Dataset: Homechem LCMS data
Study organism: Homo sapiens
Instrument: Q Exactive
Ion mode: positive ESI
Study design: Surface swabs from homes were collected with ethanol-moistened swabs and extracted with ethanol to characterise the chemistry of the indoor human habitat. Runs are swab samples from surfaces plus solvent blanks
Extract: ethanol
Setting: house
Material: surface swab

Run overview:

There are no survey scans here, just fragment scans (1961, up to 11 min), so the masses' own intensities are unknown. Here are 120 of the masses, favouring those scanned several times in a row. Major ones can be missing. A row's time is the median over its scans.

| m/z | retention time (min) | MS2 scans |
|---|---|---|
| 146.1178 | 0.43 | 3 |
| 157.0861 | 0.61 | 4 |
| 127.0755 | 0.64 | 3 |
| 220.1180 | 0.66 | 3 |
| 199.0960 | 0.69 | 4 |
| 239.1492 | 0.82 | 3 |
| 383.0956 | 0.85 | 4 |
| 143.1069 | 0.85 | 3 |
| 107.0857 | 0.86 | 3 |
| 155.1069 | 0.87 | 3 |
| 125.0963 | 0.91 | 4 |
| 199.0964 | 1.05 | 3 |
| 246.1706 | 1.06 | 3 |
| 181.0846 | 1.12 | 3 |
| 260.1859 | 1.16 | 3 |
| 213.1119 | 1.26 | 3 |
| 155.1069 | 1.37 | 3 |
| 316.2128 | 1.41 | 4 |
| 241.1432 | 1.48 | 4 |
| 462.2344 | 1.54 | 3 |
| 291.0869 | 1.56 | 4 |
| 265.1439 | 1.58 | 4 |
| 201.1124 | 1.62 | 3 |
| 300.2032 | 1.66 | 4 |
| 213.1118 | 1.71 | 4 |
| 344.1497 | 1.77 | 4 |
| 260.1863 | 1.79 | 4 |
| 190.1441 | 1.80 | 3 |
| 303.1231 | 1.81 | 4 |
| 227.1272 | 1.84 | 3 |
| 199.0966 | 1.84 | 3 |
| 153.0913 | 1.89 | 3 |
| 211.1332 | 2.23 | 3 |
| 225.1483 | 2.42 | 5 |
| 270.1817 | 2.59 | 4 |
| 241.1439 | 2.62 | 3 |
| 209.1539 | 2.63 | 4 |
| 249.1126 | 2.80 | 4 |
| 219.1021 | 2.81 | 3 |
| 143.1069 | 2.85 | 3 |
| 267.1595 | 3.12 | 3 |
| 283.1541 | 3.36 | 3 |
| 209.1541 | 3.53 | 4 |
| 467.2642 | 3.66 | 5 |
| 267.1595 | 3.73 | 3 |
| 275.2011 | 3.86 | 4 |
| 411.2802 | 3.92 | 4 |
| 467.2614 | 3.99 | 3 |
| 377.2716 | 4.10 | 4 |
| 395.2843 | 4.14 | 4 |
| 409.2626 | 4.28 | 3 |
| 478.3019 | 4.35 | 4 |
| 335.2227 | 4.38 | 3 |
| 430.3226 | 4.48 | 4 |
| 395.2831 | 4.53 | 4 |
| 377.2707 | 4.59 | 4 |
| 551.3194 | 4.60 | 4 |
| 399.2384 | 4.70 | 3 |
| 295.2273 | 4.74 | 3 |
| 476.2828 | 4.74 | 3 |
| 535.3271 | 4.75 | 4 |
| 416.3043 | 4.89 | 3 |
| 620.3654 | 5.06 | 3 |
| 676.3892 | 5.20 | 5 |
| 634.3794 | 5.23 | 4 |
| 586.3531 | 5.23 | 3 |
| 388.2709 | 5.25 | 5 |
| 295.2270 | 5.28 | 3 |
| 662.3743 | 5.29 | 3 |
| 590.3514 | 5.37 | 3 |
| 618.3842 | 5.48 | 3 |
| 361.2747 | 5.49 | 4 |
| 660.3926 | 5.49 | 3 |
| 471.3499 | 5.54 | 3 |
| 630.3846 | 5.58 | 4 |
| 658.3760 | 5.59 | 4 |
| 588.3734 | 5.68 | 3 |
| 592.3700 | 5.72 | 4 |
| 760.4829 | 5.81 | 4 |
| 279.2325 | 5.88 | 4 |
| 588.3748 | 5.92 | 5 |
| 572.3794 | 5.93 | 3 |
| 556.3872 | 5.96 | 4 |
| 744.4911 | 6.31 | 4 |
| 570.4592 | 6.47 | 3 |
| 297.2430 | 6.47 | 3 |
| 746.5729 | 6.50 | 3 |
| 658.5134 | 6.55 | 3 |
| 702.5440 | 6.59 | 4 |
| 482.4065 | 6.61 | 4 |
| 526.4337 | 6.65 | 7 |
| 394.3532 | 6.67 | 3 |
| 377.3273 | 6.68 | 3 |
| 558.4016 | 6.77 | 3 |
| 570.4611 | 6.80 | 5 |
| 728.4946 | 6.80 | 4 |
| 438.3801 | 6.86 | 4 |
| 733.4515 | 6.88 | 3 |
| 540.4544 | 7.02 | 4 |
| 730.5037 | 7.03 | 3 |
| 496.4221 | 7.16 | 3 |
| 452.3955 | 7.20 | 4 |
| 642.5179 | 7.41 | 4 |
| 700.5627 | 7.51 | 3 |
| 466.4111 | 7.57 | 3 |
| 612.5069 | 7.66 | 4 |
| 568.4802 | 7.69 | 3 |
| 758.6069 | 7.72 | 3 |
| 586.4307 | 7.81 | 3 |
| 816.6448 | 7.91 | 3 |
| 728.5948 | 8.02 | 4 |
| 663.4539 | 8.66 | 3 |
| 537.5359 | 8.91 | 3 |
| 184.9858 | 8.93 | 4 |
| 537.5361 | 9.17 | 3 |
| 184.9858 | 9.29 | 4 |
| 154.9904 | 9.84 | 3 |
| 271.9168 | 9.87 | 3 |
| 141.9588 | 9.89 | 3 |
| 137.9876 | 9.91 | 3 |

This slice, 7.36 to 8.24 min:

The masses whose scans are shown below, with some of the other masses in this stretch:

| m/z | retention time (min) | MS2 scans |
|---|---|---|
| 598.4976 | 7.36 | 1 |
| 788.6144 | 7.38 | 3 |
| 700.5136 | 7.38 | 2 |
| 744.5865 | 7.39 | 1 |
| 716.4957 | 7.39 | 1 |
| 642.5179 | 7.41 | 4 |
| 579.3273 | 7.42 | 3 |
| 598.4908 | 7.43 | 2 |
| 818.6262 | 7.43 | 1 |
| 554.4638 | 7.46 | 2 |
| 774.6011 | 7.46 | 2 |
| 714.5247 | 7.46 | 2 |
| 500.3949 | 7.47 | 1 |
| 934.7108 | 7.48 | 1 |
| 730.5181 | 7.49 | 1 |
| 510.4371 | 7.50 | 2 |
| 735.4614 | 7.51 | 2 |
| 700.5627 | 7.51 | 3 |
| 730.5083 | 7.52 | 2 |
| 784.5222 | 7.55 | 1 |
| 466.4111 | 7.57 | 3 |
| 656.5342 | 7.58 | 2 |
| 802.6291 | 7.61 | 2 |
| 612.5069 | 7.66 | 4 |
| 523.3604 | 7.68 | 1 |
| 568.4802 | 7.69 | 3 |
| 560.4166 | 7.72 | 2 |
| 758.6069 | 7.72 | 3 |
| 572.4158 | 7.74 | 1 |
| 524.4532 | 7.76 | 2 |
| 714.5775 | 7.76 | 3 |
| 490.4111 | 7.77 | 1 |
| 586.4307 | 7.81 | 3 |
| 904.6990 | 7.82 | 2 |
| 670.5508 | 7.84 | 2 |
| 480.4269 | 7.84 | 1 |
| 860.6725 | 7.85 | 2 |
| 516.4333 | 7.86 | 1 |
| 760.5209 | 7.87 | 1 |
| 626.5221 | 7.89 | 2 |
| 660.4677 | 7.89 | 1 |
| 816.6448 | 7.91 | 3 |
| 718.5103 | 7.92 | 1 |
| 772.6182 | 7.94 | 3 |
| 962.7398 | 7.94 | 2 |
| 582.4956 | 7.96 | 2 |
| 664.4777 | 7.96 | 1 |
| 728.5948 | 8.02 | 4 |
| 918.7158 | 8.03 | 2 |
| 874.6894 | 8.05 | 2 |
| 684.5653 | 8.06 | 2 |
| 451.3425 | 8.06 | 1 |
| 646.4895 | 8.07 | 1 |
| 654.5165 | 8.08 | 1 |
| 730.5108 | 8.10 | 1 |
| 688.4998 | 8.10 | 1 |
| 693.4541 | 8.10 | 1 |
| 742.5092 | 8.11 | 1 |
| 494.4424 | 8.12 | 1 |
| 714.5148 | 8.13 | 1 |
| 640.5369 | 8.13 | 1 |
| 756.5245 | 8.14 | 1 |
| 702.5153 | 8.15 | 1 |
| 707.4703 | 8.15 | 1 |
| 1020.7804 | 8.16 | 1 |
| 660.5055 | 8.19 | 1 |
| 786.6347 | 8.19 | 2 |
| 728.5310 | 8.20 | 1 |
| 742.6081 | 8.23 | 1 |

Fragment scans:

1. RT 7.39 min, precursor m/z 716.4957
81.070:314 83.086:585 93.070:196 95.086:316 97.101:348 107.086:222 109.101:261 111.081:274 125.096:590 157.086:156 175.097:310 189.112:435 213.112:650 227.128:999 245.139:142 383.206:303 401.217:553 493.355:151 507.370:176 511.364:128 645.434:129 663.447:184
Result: Likely formula C38H66O11 ([M+NH4]+, ion C38H70NO11+).
Annotated peaks:
  81.070: C6H9+
  83.086: C6H11+
  93.070: C7H9+
  95.086: C7H11+
  97.101: C7H13+
  107.086: C8H11+
  109.101: C8H13+
  111.081: C7H11O+
  157.086: C8H13O3+
  175.097: C8H15O4+
  189.112: C9H17O4+
  213.112: C11H17O4+
  227.128: C12H19O4+
  245.139: C12H21O5+
  383.206: C20H31O7+
  401.217: C20H33O8+
  507.370: C30H51O6+
  511.364: C29H51O7+
  663.447: C38H63O9+ loss of 2 H2O + NH3

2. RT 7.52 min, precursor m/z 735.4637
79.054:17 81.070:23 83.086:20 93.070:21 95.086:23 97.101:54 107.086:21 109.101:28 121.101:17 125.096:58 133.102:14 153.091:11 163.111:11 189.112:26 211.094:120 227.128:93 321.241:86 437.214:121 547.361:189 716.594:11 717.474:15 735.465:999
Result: By mass alone: 133.102 C10H13+, 109.101 C8H13+, 107.086 C8H11+, 97.101 C7H13+, 95.086 C7H11+, 93.070 C7H9+, 83.086 C6H11+, 81.070 C6H9+, 79.054 C6H7+. No formula scored well. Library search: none.

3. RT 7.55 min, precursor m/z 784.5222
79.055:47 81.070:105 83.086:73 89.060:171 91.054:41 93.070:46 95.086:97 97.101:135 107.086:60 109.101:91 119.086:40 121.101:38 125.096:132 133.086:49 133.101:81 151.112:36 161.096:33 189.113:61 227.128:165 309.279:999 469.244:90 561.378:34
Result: Ion formula probably C42H74NO12+.
Annotated peaks:
  79.055: C6H7+
  81.070: C6H9+
  83.086: C6H11+
  91.054: C7H7+
  93.070: C7H9+
  95.086: C7H11+
  97.101: C7H13+
  107.086: C8H11+
  109.101: C8H13+
  119.086: C9H11+
  133.101: C10H13+
  189.113: C9H17O4+
  227.128: C12H19O4+
  309.279: C20H37O2+
  469.244: C24H37O9+
Candidates for C42H70O12 [M+NH4]+, with the chance of each:
  CCC(C(=O)OO)C1CCC(C)C(C(C)C(O)C(C)C(=O)C(CC)C2OC3(C=CC(O)C4(CCC(C)(C5CCC(O)(CC)C(C)O5)O4)O3)C(C)CC2C)O1, p=14%
  CCC(C(=O)O)C1CC(O)C(C)C(C(C)C(O)C(C)C(=O)C(CC)C2OC3(C=CC(O)C4(CCC(C)(C5CCC(O)(CC)C(C)O5)O4)O3)C(C)CC2C)O1, p=5%
  something else, p=81%

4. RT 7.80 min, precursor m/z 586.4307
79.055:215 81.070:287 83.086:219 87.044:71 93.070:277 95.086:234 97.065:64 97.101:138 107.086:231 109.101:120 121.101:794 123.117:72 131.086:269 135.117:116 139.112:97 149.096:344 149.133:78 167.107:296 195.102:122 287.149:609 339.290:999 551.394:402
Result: Ion formula probably C32H60NO8+. Another ion of the same compound would help confirm this.
Annotated peaks:
  79.055: C6H7+
  81.070: C6H9+
  83.086: C6H11+
  87.044: C4H7O2+
  93.070: C7H9+
  95.086: C7H11+
  97.065: C6H9O+
  97.101: C7H13+
  107.086: C8H11+
  109.101: C8H13+
  123.117: C9H15+
  131.086: C10H11+
  135.117: C10H15+
  139.112: C9H15O+
  149.096: C10H13O+
  149.133: C11H17+
  167.107: C10H15O2+
  195.102: C11H15O3+
  287.149: C14H23O6+
  339.290: C21H39O3+
  551.394: C32H55O7+ loss of H2O + NH3

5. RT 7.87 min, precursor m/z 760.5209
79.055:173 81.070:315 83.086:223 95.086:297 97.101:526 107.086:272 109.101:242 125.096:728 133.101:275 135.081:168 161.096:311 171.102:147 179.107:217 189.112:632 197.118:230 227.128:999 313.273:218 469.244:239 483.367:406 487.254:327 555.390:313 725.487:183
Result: Likely formula C40H70O12 ([M+NH4]+, ion C40H74NO12+). A better scan would help confirm this.
Annotated peaks:
  79.055: C6H7+
  81.070: C6H9+
  83.086: C6H11+
  95.086: C7H11+
  97.101: C7H13+
  107.086: C8H11+
  109.101: C8H13+
  133.101: C10H13+
  161.096: C11H13O+
  171.102: C9H15O3+
  179.107: C11H15O2+
  189.112: C9H17O4+
  197.118: C11H17O3+
  227.128: C12H19O4+
  313.273: C19H37O3+
  483.367: C28H51O6+
  487.254: C24H39O10+
  555.390: C31H55O8+
  725.487: C40H69O11+ loss of H2O + NH3

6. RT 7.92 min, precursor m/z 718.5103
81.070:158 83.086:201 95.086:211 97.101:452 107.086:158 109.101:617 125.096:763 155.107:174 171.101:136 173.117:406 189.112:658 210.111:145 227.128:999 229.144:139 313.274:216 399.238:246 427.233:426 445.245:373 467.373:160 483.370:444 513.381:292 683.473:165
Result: Ion formula probably C38H72NO11+.
Annotated peaks:
  81.070: C6H9+
  83.086: C6H11+
  95.086: C7H11+
  97.101: C7H13+
  107.086: C8H11+
  109.101: C8H13+
  155.107: C9H15O2+
  171.101: C9H15O3+
  173.117: C9H17O3+
  189.112: C9H17O4+
  227.128: C12H19O4+
  229.144: C12H21O4+
  313.274: C19H37O3+
  399.238: C21H35O7+
  445.245: C22H37O9+
  467.373: C28H51O5+
  483.370: C28H51O6+
  513.381: C29H53O7+
  683.473: C38H67O10+ loss of H2O + NH3

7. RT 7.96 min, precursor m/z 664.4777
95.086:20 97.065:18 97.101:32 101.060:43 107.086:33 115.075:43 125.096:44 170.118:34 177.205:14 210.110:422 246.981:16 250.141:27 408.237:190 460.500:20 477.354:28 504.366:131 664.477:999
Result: Likely formula C36H67NO8 ([M+Na]+, ion C36H67NNaO8+). Another ion of the same compound would help confirm this.
Annotated peaks:
  95.086: C7H11+
  97.065: C6H9O+
  97.101: C7H13+
  101.060: C5H9O2+
  107.086: C8H11+
  115.075: C6H11O2+
  170.118: C9H16NO2+
  210.110: C9H17NNaO3+
  250.141: C12H21NNaO3+
  408.237: C20H35NNaO6+
  477.354: C27H50NaO5+ loss of C9H17NO3
  504.366: C28H51NNaO5+ loss of C8H16O3
  664.477: C36H67NNaO8+ precursor

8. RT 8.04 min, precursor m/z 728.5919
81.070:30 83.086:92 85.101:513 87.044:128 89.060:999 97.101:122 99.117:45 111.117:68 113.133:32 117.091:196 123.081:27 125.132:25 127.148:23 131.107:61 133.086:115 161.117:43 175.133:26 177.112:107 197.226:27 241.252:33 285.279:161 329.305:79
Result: Likely formula C38H78O11 ([M+NH4]+, ion C38H82NO11+). Class: Organooxygen compounds. A better scan would help confirm this.
Annotated peaks:
  83.086: C6H11+
  85.101: C6H13+
  87.044: C4H7O2+
  97.101: C7H13+
  99.117: C7H15+
  111.117: C8H15+
  117.091: C6H13O2+
  131.107: C7H15O2+
  161.117: C8H17O3+
  285.279: C18H37O2+
  329.305: C20H41O3+

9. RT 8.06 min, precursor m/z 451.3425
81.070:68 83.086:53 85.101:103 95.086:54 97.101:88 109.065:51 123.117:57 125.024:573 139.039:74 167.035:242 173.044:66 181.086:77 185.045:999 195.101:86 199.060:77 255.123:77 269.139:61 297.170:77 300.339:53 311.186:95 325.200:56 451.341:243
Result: Ion formula probably C27H47O5+.
Annotated peaks:
  81.070: C6H9+
  83.086: C6H11+
  85.101: C6H13+
  95.086: C7H11+
  97.101: C7H13+
  109.065: C7H9O+
  123.117: C9H15+
  125.024: C6H5O3+
  139.039: C7H7O3+
  167.035: C8H7O4+
  173.044: C7H9O5+
  181.086: C10H13O3+
  185.045: C8H9O5+
  195.101: C11H15O3+
  199.060: C9H11O5+
  255.123: C13H19O5+ loss of C14H28
  269.139: C14H21O5+ loss of C13H26
  297.170: C16H25O5+ loss of C11H22
  311.186: C17H27O5+ loss of C10H20
  325.200: C18H29O5+ loss of C9H18
  451.341: C27H47O5+ precursor

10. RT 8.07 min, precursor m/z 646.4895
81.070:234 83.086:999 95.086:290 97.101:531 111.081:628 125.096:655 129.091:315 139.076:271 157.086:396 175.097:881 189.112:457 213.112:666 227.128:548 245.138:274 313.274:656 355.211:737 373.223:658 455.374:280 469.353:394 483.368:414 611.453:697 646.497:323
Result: Ion formula probably C35H68NO9+.
Annotated peaks:
  81.070: C6H9+
  83.086: C6H11+
  95.086: C7H11+
  97.101: C7H13+
  111.081: C7H11O+
  129.091: C7H13O2+
  139.076: C8H11O2+
  157.086: C8H13O3+
  175.097: C8H15O4+
  189.112: C9H17O4+
  213.112: C11H17O4+
  227.128: C12H19O4+
  245.138: C12H21O5+
  313.274: C19H37O3+
  355.211: C19H31O6+
  373.223: C19H33O7+
  455.374: C27H51O5+ loss of C8H17NO4
  469.353: C27H49O6+ loss of C8H19NO3
  483.368: C28H51O6+ loss of C7H17NO3
  611.453: C35H63O8+ loss of H2O + NH3
  646.497: C35H68NO9+ precursor

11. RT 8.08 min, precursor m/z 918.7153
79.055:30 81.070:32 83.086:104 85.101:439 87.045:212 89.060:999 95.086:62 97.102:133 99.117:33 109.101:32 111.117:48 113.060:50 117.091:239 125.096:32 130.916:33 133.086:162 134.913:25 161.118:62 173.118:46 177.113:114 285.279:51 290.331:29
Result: By mass alone: 161.118 C8H17O3+, 117.091 C6H13O2+, 113.060 C6H9O2+, 97.102 C7H13+, 95.086 C7H11+, 89.060 C4H9O2+, 87.045 C4H7O2+, 85.101 C6H13+, 83.086 C6H11+. Often a marker: 89.060 (polyethylene glycol unit); isomers are possible. No formula scored well. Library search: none.

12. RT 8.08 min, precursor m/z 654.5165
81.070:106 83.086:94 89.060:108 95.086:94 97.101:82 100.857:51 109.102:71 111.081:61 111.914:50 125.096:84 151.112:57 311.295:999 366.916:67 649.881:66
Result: Likely formula C34H68O10 ([M+NH4]+, ion C34H72NO10+). Class: Fatty Acyls. A better scan would help confirm this.
Annotated peaks:
  81.070: C6H9+
  83.086: C6H11+
  95.086: C7H11+
  97.101: C7H13+
  109.102: C8H13+
  111.081: C7H11O+
  151.112: C10H15O+
  311.295: C20H39O2+
Candidates for C34H68O10 [M+NH4]+, with the chance of each:
  CCCCCCCCCCCCCCCCCC(=O)OCCOCCOCCOCCOCCOCCOCCOCCO, p=32%
  CCCCCCCCCCCCOCCOCCOCCOCCOCCOCCOCCOCCOC(=O)CCCCC, p=20%
  something else, p=48%

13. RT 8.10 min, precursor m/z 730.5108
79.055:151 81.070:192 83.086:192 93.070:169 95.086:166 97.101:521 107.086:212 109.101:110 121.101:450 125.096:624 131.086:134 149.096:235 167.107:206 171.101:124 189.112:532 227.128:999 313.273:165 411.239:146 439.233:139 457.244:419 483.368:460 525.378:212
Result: Formula candidates: C39H72NO11+, score 0.85. Under C39H72NO11+: peaks explained: 525.378 C30H53O7+, 483.368 C28H51O6+, 457.244 C23H37O9+, 411.239 C22H35O7+, 313.273 C19H37O3+, 227.128 C12H19O4+, 189.112 C9H17O4+, 171.101 C9H15O3+, 167.107 C10H15O2+, 149.096 C10H13O+, 131.086 C10H11+, 109.101 C8H13+, 107.086 C8H11+, 97.101 C7H13+, 95.086 C7H11+, 93.070 C7H9+, 83.086 C6H11+, 81.070 C6H9+, 79.055 C6H7+. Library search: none.

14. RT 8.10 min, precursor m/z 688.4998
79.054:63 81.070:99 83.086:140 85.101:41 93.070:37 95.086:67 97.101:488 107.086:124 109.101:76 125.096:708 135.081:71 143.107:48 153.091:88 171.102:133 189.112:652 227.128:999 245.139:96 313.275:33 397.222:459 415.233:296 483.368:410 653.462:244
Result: Ion formula probably C37H70NO10+.
Annotated peaks:
  79.054: C6H7+
  81.070: C6H9+
  83.086: C6H11+
  85.101: C6H13+
  95.086: C7H11+
  97.101: C7H13+
  107.086: C8H11+
  109.101: C8H13+
  143.107: C8H15O2+
  153.091: C9H13O2+
  171.102: C9H15O3+
  189.112: C9H17O4+
  227.128: C12H19O4+
  245.139: C12H21O5+
  415.233: C21H35O8+
  483.368: C28H51O6+
  653.462: C37H65O9+ loss of H2O + NH3

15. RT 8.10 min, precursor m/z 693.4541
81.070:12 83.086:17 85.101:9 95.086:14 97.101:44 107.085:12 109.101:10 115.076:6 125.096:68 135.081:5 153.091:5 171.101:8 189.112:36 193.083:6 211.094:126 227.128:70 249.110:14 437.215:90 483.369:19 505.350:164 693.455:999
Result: Ion formula probably C37H66NaO10+.
Annotated peaks:
  81.070: C6H9+
  83.086: C6H11+
  85.101: C6H13+
  95.086: C7H11+
  97.101: C7H13+
  107.085: C8H11+
  109.101: C8H13+
  171.101: C9H15O3+
  189.112: C9H17O4+
  211.094: C9H16NaO4+
  227.128: C12H19O4+
  249.110: C12H18NaO4+
  437.215: C21H34NaO8+
  483.369: C28H51O6+
  505.350: C28H50NaO6+ loss of C9H16O4
  693.455: C37H66NaO10+ precursor

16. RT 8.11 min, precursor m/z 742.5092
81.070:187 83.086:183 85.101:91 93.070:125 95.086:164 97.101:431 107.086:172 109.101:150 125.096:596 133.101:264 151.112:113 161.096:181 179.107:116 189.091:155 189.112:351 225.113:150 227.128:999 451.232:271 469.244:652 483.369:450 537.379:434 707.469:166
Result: By mass alone: 151.112 C10H15O+, 133.101 C10H13+, 109.101 C8H13+, 107.086 C8H11+, 97.101 C7H13+, 95.086 C7H11+, 93.070 C7H9+, 85.101 C6H13+, 83.086 C6H11+, 81.070 C6H9+. Formula candidates: C40H72NO11+, score 0.36. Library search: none.

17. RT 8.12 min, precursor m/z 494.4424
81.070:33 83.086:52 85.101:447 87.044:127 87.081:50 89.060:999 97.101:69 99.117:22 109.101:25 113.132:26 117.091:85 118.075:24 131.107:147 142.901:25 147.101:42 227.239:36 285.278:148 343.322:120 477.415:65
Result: [M+NH4]+ of C27H56O6; a weak lead is CCCCCCCCCCCCCCOCC(C)OCC(C)OCC(C)OCCOCCO or something close to it.
Annotated peaks:
  83.086: C6H11+
  85.101: C6H13+
  87.044: C4H7O2+
  87.081: C5H11O+
  97.101: C7H13+
  117.091: C6H13O2+
  131.107: C7H15O2+
  147.101: C7H15O3+
  477.415: C27H57O6+ loss of NH3
Candidates for C27H56O6 [M+NH4]+, with the chance of each:
  CCCCCCCCCCCCCCOCC(C)OCC(C)OCC(C)OCCOCCO, p=25%
  CCCCCCCCCCCCCCOCCOCCOCC(C)OCCOCCOCC (in silico), p=4%
  something else, p=71%

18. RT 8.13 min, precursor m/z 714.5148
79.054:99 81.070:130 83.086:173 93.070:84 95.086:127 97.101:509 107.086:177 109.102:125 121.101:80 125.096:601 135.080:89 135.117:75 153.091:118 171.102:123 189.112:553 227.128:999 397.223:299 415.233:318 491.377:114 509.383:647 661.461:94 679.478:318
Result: Ion formula probably C39H72NO10+.
Annotated peaks:
  79.054: C6H7+
  81.070: C6H9+
  83.086: C6H11+
  93.070: C7H9+
  95.086: C7H11+
  97.101: C7H13+
  107.086: C8H11+
  109.102: C8H13+
  135.117: C10H15+
  153.091: C9H13O2+
  171.102: C9H15O3+
  189.112: C9H17O4+
  227.128: C12H19O4+
  397.223: C21H33O7+
  415.233: C21H35O8+
  509.383: C30H53O6+
  679.478: C39H67O9+ loss of H2O + NH3

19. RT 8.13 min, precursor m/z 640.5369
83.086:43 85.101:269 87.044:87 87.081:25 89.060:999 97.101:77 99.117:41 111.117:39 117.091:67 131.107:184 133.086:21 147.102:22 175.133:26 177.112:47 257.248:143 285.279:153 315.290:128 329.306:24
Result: Likely formula C34H70O9 ([M+NH4]+, ion C34H74NO9+). Class: Organooxygen compounds.
Annotated peaks:
  83.086: C6H11+
  85.101: C6H13+
  87.044: C4H7O2+
  97.101: C7H13+
  99.117: C7H15+
  117.091: C6H13O2+
  131.107: C7H15O2+
  257.248: C16H33O2+
  285.279: C18H37O2+
  315.290: C19H39O3+
Candidates for C34H70O9 [M+NH4]+, with the chance of each:
  CCCCCCCCCCCCOCC(C)OCC(C)OCC(C)OCC(C)OCC(C)OCC(C)OCCOCCO, p=10%
  something else, p=90%

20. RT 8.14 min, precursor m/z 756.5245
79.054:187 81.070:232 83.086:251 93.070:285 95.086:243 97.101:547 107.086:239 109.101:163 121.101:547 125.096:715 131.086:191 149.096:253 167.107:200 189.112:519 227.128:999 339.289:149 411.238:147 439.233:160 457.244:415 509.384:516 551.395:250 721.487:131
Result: Neutral losses: H2O + NH3 to 721.487. By mass alone: 149.096 C10H13O+, 131.086 C10H11+, 109.101 C8H13+, 107.086 C8H11+, 97.101 C7H13+, 95.086 C7H11+, 93.070 C7H9+, 83.086 C6H11+, 81.070 C6H9+, 79.054 C6H7+. Formula candidates: C41H74NO11+, score 0.28. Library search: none.

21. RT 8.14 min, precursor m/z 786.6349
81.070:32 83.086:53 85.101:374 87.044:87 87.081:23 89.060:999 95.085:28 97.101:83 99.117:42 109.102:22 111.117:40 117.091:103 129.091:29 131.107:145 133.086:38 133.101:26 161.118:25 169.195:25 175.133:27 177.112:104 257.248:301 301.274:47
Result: [M+NH4]+ of C41H84O12; a weak lead is CCCCCCCCCCCCCCOCC(C)OCC(C)OCC(C)OCC(C)OCC(C)OCCOCCOCCOCCOCCOCCO or something close to it. Class: Organooxygen compounds.
Annotated peaks:
  83.086: C6H11+
  85.101: C6H13+
  87.044: C4H7O2+
  97.101: C7H13+
  99.117: C7H15+
  117.091: C6H13O2+
  131.107: C7H15O2+
  257.248: C16H33O2+
  301.274: C18H37O3+
Candidates for C41H84O12 [M+NH4]+, with the chance of each:
  CCCCCCCCCCCCCCOCC(C)OCC(C)OCC(C)OCC(C)OCC(C)OCCOCCOCCOCCOCCOCCO, p=12%
  something else, p=88%

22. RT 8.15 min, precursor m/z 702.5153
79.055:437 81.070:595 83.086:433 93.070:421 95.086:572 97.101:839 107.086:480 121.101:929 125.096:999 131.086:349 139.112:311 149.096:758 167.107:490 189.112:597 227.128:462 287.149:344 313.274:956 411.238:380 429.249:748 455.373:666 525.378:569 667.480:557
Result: Ion formula probably C38H72NO10+.
Annotated peaks:
  79.055: C6H7+
  81.070: C6H9+
  83.086: C6H11+
  93.070: C7H9+
  95.086: C7H11+
  97.101: C7H13+
  107.086: C8H11+
  131.086: C10H11+
  139.112: C9H15O+
  149.096: C10H13O+
  167.107: C10H15O2+
  189.112: C9H17O4+
  227.128: C12H19O4+
  287.149: C14H23O6+
  313.274: C19H37O3+
  429.249: C22H37O8+
  455.373: C27H51O5+
  525.378: C30H53O7+ loss of C8H19NO3
  667.480: C38H67O9+ loss of H2O + NH3

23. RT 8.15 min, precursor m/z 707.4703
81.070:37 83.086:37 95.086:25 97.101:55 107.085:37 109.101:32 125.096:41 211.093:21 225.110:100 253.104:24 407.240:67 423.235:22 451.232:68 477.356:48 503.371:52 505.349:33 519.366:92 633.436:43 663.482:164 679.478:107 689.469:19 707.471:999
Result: Ion formula probably C38H68NaO10+.
Annotated peaks:
  81.070: C6H9+
  83.086: C6H11+
  95.086: C7H11+
  97.101: C7H13+
  107.085: C8H11+
  109.101: C8H13+
  211.093: C9H16NaO4+
  225.110: C10H18NaO4+
  407.240: C21H36NaO6+
  423.235: C21H36NaO7+
  451.232: C22H36NaO8+
  477.356: C27H50NaO5+
  503.371: C29H52NaO5+
  505.349: C28H50NaO6+
  519.366: C29H52NaO6+ loss of C9H16O4
  663.482: C37H68NaO8+ loss of CO2
  679.478: C37H68NaO9+ loss of CO
  707.471: C38H68NaO10+ precursor

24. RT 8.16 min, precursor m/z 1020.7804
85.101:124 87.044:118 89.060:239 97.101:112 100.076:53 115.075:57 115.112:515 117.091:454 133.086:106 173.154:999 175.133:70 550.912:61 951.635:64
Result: Ion formula probably C52H110NO17+.
Annotated peaks:
  85.101: C6H13+
  87.044: C4H7O2+
  89.060: C4H9O2+
  97.101: C7H13+
  115.075: C6H11O2+
  115.112: C7H15O+
  117.091: C6H13O2+
  133.086: C6H13O3+
  173.154: C10H21O2+
  175.133: C9H19O3+
Candidates for C52H106O17 [M+NH4]+, with the chance of each:
  CCCCOCC(C)OCC(C)OCC(C)OCC(C)OCC(C)OCC(C)OCC(C)OCC(C)OCC(C)OCC(C)OCC(C)OCC(C)OCC(C)OCC(C)OCC(C)OCC(C)O, p=31%
  something else, p=69%

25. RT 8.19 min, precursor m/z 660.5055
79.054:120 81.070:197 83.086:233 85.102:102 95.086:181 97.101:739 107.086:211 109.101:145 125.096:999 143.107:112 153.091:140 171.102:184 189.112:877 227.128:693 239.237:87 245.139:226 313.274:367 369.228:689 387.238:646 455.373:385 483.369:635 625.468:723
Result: Ion formula probably C36H70NO9+.
Annotated peaks:
  79.054: C6H7+
  81.070: C6H9+
  83.086: C6H11+
  85.102: C6H13+
  95.086: C7H11+
  97.101: C7H13+
  107.086: C8H11+
  109.101: C8H13+
  143.107: C8H15O2+
  153.091: C9H13O2+
  171.102: C9H15O3+
  189.112: C9H17O4+
  227.128: C12H19O4+
  239.237: C16H31O+
  245.139: C12H21O5+
  313.274: C19H37O3+
  387.238: C20H35O7+
  455.373: C27H51O5+
  483.369: C28H51O6+ loss of C8H19NO3
  625.468: C36H65O8+ loss of H2O + NH3

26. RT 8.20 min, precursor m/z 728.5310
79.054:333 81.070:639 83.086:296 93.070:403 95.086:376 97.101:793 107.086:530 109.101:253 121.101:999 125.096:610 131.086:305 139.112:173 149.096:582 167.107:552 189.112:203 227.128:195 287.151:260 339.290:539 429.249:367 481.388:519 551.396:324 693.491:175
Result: Formula candidates: C40H74NO10+, score 0.82. Under C40H74NO10+: assigned product ions: 551.396 C32H55O7+, 481.388 C29H53O5+, 429.249 C22H37O8+, 339.290 C21H39O3+, 227.128 C12H19O4+, 189.112 C9H17O4+, 167.107 C10H15O2+, 149.096 C10H13O+, 139.112 C9H15O+, 131.086 C10H11+, 109.101 C8H13+, 107.086 C8H11+, 97.101 C7H13+, 95.086 C7H11+, 93.070 C7H9+, 83.086 C6H11+, 81.070 C6H9+, 79.054 C6H7+. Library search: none.

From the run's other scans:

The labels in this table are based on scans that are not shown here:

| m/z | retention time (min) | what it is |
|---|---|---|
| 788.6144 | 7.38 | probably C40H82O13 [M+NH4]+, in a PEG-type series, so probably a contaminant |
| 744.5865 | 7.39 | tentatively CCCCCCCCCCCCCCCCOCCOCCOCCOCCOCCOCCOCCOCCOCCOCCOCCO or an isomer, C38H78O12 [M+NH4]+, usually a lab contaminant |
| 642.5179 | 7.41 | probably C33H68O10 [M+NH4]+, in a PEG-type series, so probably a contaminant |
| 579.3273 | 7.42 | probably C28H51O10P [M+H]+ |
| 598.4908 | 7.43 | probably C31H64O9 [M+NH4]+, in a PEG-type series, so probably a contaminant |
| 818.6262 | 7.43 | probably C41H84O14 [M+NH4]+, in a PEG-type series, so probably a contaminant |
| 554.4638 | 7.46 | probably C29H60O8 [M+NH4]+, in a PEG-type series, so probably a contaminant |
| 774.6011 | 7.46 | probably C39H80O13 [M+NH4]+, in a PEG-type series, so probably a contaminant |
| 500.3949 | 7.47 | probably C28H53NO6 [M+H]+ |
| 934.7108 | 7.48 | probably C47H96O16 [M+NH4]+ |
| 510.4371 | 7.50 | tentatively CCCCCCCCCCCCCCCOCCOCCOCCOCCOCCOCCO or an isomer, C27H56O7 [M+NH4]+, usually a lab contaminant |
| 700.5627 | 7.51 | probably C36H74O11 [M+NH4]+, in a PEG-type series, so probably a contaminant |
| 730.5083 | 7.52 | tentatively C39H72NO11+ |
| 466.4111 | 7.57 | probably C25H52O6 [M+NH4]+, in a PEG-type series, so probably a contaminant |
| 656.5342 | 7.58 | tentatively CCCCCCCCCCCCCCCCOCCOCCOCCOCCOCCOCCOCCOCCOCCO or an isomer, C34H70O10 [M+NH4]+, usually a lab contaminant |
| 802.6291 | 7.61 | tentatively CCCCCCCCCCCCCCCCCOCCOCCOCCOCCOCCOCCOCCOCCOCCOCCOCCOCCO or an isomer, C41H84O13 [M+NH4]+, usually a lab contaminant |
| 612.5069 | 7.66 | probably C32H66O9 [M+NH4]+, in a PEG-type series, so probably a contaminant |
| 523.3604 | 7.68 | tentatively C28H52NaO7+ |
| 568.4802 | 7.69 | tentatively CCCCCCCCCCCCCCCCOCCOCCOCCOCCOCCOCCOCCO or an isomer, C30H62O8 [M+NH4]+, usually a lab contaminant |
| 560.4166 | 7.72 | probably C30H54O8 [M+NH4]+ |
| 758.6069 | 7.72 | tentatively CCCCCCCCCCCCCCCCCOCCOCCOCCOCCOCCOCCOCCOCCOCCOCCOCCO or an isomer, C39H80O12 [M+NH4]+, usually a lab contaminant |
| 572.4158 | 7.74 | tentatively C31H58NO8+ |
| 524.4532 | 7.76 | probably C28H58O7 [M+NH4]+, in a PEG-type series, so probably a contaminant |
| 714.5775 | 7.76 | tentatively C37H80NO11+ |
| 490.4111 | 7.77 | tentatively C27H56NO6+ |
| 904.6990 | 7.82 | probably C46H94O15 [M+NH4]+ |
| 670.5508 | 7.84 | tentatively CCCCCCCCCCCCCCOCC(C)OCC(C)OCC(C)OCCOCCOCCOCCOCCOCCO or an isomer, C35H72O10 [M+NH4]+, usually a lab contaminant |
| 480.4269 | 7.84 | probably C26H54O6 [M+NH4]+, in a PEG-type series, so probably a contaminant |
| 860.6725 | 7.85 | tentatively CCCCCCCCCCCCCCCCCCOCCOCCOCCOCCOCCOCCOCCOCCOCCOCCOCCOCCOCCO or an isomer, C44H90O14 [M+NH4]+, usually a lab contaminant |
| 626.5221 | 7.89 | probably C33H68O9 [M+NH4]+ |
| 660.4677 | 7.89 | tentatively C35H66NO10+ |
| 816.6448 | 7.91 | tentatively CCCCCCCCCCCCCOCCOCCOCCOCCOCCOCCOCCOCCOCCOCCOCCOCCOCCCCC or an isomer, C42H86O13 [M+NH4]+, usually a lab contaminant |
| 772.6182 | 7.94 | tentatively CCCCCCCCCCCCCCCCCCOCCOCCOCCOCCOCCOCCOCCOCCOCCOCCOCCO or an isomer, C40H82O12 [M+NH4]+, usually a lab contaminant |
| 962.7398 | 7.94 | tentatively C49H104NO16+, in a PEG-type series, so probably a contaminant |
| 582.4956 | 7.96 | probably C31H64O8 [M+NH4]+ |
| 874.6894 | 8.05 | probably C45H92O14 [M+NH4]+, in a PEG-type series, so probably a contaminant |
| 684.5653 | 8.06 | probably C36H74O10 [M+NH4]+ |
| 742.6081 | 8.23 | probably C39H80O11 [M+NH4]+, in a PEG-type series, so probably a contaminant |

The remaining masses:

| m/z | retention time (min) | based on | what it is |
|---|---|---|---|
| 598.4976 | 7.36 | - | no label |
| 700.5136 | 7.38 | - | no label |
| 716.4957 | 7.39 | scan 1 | probably C38H66O11 [M+NH4]+ |
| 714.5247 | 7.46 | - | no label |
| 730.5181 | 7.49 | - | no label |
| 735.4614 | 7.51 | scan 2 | no label |
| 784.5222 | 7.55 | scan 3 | tentatively C42H74NO12+ |
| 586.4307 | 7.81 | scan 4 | tentatively C32H60NO8+ |
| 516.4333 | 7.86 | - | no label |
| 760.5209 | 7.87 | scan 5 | probably C40H70O12 [M+NH4]+ |
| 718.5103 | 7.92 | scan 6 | tentatively C38H72NO11+ |
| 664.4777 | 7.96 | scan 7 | probably C36H67NO8 [M+Na]+ |
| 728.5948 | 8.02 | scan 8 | probably C38H78O11 [M+NH4]+ |
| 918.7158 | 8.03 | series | likely an ethoxylated polymer, one of a series with steps of C2H4O |
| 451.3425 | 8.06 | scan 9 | tentatively C27H47O5+ |
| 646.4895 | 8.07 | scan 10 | tentatively C35H68NO9+ |
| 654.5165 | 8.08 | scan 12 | probably C34H68O10 [M+NH4]+ |
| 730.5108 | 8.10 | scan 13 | no label |
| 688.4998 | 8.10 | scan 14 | tentatively C37H70NO10+ |
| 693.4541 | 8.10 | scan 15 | tentatively C37H66NaO10+ |
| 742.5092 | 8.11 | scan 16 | no label |
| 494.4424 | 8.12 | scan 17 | tentatively CCCCCCCCCCCCCCOCC(C)OCC(C)OCC(C)OCCOCCO or an isomer, C27H56O6 [M+NH4]+, usually a lab contaminant |
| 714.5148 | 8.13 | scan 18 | tentatively C39H72NO10+ |
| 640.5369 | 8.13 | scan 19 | probably C34H70O9 [M+NH4]+ |
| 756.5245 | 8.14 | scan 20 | no label |
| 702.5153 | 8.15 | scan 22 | tentatively C38H72NO10+ |
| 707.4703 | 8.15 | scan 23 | tentatively C38H68NaO10+ |
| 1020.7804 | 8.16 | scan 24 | tentatively C52H110NO17+ |
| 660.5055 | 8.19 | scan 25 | tentatively C36H70NO9+ |
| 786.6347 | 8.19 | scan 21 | tentatively CCCCCCCCCCCCCCOCC(C)OCC(C)OCC(C)OCC(C)OCC(C)OCCOCCOCCOCCOCCOCCO or an isomer, C41H84O12 [M+NH4]+, usually a lab contaminant |
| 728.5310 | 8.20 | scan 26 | no label |